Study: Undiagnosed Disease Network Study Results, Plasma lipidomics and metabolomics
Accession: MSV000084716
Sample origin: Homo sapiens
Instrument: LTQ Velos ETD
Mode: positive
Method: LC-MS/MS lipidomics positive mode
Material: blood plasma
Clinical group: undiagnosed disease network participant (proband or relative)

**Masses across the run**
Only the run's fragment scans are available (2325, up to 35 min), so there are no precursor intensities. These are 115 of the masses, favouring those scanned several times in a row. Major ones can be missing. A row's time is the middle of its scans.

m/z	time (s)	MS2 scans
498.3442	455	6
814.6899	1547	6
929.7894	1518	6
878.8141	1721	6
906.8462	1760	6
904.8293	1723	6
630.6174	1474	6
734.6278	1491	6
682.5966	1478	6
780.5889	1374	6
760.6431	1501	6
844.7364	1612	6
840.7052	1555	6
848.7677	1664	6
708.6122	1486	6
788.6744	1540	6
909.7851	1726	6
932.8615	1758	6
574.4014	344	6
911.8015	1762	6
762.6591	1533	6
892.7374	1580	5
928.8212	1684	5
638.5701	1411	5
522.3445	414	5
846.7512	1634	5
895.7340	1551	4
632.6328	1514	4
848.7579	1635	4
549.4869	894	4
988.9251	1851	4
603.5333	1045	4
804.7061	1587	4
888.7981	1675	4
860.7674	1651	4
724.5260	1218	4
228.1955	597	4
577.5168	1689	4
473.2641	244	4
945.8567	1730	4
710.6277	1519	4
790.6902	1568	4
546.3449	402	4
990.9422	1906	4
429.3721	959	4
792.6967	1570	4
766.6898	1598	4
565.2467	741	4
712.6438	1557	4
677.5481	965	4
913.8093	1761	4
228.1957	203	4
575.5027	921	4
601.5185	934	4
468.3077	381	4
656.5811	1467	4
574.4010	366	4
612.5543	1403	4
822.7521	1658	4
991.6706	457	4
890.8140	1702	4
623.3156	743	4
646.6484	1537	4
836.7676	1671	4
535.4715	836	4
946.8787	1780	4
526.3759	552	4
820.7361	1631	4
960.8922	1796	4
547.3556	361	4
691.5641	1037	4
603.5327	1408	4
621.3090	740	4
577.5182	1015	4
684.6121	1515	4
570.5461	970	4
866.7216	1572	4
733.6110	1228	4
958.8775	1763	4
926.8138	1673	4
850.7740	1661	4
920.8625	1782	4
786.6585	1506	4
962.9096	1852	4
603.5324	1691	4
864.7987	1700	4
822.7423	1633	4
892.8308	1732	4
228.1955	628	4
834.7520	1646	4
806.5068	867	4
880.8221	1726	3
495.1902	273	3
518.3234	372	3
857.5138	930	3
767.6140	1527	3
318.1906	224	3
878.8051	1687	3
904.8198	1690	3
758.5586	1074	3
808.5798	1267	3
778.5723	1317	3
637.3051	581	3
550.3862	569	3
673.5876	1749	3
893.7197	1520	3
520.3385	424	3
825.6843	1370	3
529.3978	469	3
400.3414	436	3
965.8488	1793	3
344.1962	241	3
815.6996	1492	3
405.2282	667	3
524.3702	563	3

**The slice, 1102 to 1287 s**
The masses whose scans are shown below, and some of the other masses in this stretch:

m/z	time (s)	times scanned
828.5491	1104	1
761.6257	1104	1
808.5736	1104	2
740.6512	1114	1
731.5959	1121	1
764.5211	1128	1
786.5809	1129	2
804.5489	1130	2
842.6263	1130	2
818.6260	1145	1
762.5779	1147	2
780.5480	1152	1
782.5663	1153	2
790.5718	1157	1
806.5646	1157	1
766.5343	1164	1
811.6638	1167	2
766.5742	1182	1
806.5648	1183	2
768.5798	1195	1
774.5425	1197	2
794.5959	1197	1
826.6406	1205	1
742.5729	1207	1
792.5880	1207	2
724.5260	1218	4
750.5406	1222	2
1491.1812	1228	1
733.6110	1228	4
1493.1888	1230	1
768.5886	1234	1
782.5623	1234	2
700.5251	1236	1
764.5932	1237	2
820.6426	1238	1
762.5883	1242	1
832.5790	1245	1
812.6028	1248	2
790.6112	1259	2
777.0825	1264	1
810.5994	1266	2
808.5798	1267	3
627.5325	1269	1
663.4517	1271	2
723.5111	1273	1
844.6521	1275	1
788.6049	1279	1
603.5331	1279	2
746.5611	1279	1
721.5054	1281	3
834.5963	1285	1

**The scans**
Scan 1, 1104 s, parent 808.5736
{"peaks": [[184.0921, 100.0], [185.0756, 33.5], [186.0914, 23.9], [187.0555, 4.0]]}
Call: Best ion formula, uncertain: C46H81NO8P+. What was isolated is the M+2 isotope of that ion.

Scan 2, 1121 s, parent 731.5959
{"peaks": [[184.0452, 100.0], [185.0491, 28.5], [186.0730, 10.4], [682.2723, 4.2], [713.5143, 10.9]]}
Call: Best ion formula, uncertain: C41H82N2O6P+. What was isolated is the M+2 isotope of that ion.

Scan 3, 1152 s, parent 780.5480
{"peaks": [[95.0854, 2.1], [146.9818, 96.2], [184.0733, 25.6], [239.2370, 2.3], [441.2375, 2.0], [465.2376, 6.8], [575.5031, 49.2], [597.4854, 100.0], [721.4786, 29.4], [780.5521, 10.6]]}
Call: Likely formula C42H80NO8P ([M+Na]+, ion C42H80NNaO8P+). Estimated probability 0.83. Likely class: Glycerophospholipids.
Peaks: 780.5521 = C42H80NNaO8P+ (precursor); 721.4786 = C39H71NaO8P+ (loss of C3H9N); 465.2376 = C23H39NaO6P+; 146.9818 = C2H5NaO4P+

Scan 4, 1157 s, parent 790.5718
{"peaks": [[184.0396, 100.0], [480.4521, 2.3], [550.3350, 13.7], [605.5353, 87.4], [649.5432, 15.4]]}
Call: Best ion formula, uncertain: C46H81NO7P+. Estimated probability 0.72. Likely class: Glycerophospholipids.
Peaks: 649.5432 = C43H71NO3+•; 184.0396 = C11H6NO2+

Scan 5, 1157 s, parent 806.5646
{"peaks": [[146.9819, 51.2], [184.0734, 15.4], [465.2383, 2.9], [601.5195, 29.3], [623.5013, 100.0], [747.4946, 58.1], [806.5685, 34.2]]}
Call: Probably PC 36:3, C44H82NO8P, as [M+Na]+. Estimated probability 0.84.
Peaks: 806.5685 = C44H82NNaO8P+ (precursor); 747.4946 = C41H73NaO8P+ (loss of C3H9N); 601.5195 = C39H69O4+; 146.9819 = C2H5NaO4P+

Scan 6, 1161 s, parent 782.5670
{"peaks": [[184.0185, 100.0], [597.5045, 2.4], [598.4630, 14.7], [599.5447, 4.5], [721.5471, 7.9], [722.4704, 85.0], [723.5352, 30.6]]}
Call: Best ion formula, uncertain: C44H81NO8P+. A better scan would help confirm this. Some main peaks are unassigned, so the spectrum may be mixed.

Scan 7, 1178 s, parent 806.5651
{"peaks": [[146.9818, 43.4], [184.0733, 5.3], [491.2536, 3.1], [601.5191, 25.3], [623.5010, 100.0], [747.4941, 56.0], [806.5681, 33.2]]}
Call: Probably PC 36:3, C44H82NO8P, as [M+Na]+. Estimated probability 0.84.
Peaks: 806.5681 = C44H82NNaO8P+ (precursor); 747.4941 = C41H73NaO8P+ (loss of C3H9N); 601.5191 = C39H69O4+; 146.9818 = C2H5NaO4P+

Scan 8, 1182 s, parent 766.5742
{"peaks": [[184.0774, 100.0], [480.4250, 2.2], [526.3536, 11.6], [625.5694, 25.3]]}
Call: Best ion formula, uncertain: C44H81NO7P+.

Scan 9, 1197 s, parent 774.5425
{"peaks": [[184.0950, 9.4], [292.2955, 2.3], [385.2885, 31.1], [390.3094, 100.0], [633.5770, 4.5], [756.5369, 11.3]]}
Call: Best ion formula, uncertain: C45H77NO7P+. A better scan would help confirm this.

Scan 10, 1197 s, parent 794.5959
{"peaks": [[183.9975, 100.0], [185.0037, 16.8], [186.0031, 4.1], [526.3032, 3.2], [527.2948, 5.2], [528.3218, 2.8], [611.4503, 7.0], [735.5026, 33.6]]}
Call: Best ion formula, uncertain: C46H83NO7P+. What was isolated is the M+2 isotope of that ion.

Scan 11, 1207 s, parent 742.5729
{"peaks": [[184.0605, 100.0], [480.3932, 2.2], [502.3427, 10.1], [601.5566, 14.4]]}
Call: Likely formula C42H80NO7P ([M+H]+, ion C42H81NO7P+). Estimated probability 0.78. Likely class: Glycerophospholipids.
Peaks: 601.5566 = C40H73O3+; 184.0605 = C8H10NO4+

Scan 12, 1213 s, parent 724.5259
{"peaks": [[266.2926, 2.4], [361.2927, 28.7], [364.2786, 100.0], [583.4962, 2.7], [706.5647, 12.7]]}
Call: Best ion formula, uncertain: C41H75NO7P+. A better scan would help confirm this.

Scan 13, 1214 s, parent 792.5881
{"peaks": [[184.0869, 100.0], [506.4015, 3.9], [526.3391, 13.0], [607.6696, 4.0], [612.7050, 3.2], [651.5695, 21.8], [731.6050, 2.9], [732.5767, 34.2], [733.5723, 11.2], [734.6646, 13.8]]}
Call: Best ion formula, uncertain: C46H83NO7P+. A better scan would help confirm this.

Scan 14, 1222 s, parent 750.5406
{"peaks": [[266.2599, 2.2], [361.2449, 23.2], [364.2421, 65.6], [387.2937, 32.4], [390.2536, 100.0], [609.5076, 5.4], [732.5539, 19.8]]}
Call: Composition C43H77NO7P+; not identified further. A better scan would help confirm this.

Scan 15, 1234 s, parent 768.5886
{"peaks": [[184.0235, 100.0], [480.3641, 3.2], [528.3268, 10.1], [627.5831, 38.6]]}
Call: Best ion formula, uncertain: C44H83NO7P+.

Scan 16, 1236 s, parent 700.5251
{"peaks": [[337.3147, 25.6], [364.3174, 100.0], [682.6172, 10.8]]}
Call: Best ion formula, uncertain: C39H75NO7P+. A better scan would help confirm this.

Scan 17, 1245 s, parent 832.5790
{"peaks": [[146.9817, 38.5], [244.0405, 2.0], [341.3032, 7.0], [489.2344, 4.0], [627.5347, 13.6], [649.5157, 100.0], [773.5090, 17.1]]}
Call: Tentatively the lipid PC 38:4 (C46H84NO8P, [M+Na]+). Estimated probability 0.50.
Peaks: 773.5090 = C43H75NaO8P+ (loss of C3H9N); 627.5347 = C41H71O4+; 341.3032 = C21H41O3+; 146.9817 = C2H5NaO4P+

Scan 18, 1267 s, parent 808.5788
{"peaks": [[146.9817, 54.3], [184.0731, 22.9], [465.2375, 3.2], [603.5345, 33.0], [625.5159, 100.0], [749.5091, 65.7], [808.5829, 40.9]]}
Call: Best ion formula, uncertain: C44H84NNaO8P+. Estimated probability 0.64. Likely class: Glycerophospholipids.
Peaks: 808.5829 = C44H84NNaO8P+ (precursor); 749.5091 = C41H75NaO8P+ (loss of C3H9N); 146.9817 = C2H5NaO4P+

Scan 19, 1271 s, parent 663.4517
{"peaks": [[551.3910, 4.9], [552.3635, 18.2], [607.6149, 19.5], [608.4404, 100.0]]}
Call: Composition C42H64O4P+; not identified further. A better scan would help confirm this.

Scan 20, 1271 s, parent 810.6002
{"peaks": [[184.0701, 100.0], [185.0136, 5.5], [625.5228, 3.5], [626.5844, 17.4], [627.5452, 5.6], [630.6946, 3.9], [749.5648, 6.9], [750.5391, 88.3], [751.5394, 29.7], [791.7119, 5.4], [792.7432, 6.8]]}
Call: Composition C46H85NO8P+; not identified further.

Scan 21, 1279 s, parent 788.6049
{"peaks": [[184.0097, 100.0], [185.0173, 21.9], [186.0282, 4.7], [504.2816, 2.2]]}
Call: Best ion formula, uncertain: C44H85NO8P+. What was isolated is the M+2 isotope of that ion.

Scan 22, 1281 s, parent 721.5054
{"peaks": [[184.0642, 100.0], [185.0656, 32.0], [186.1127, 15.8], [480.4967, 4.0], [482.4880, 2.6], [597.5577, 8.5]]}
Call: Best ion formula, uncertain: C38H73O12+. A better scan would help confirm this. Some main peaks are unassigned, so the spectrum may be mixed.

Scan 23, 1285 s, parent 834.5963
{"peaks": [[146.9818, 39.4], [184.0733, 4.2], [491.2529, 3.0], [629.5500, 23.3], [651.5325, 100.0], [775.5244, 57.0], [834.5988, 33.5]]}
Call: Best ion formula, uncertain: C46H86NNaO8P+. Estimated probability 0.59. Likely class: Glycerophospholipids.
Peaks: 834.5988 = C46H86NNaO8P+ (precursor); 775.5244 = C43H77NaO8P+ (loss of C3H9N); 146.9818 = C2H5NaO4P+

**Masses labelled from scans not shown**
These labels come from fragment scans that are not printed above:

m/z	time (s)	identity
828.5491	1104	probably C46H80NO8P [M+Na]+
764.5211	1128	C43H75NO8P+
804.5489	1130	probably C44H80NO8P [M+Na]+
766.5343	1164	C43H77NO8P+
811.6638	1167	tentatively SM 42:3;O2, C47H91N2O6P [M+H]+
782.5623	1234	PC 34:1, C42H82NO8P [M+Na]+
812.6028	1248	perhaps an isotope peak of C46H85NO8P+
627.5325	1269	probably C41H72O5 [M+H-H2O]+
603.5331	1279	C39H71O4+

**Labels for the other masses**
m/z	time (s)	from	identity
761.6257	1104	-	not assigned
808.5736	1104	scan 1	perhaps an isotope peak of C46H81NO8P+
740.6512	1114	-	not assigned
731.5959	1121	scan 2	perhaps an isotope peak of C41H82N2O6P+
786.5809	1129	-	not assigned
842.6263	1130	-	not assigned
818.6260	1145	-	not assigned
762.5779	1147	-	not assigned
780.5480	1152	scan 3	probably C42H80NO8P [M+Na]+
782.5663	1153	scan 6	tentatively C44H81NO8P+ (the spectrum may be mixed)
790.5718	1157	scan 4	tentatively C46H81NO7P+
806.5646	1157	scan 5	likely PC 36:3, C44H82NO8P [M+Na]+
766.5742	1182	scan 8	tentatively C44H81NO7P+
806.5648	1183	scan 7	likely PC 36:3, C44H82NO8P [M+Na]+
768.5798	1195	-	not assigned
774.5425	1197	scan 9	tentatively C45H77NO7P+
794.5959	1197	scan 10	perhaps an isotope peak of C46H83NO7P+
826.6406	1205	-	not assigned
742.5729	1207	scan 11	probably C42H80NO7P [M+H]+
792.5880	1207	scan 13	tentatively C46H83NO7P+
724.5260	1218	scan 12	tentatively C41H75NO7P+
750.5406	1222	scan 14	probably C43H77NO7P+
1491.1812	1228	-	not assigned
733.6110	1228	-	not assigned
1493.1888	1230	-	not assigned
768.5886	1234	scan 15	tentatively C44H83NO7P+
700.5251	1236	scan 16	tentatively C39H75NO7P+
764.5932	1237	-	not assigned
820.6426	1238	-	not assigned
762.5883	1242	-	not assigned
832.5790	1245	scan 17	tentatively PC 38:4, C46H84NO8P [M+Na]+
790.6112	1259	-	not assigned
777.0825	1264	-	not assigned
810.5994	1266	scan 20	probably C46H85NO8P+
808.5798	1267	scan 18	tentatively C44H84NNaO8P+
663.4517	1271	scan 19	probably C42H64O4P+
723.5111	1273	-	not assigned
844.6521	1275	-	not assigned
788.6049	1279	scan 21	perhaps an isotope peak of C44H85NO8P+
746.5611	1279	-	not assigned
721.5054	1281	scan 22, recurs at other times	tentatively C38H73O12+ (the spectrum may be mixed) (perhaps background, or a peak's tail)
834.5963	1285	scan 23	tentatively C46H86NNaO8P+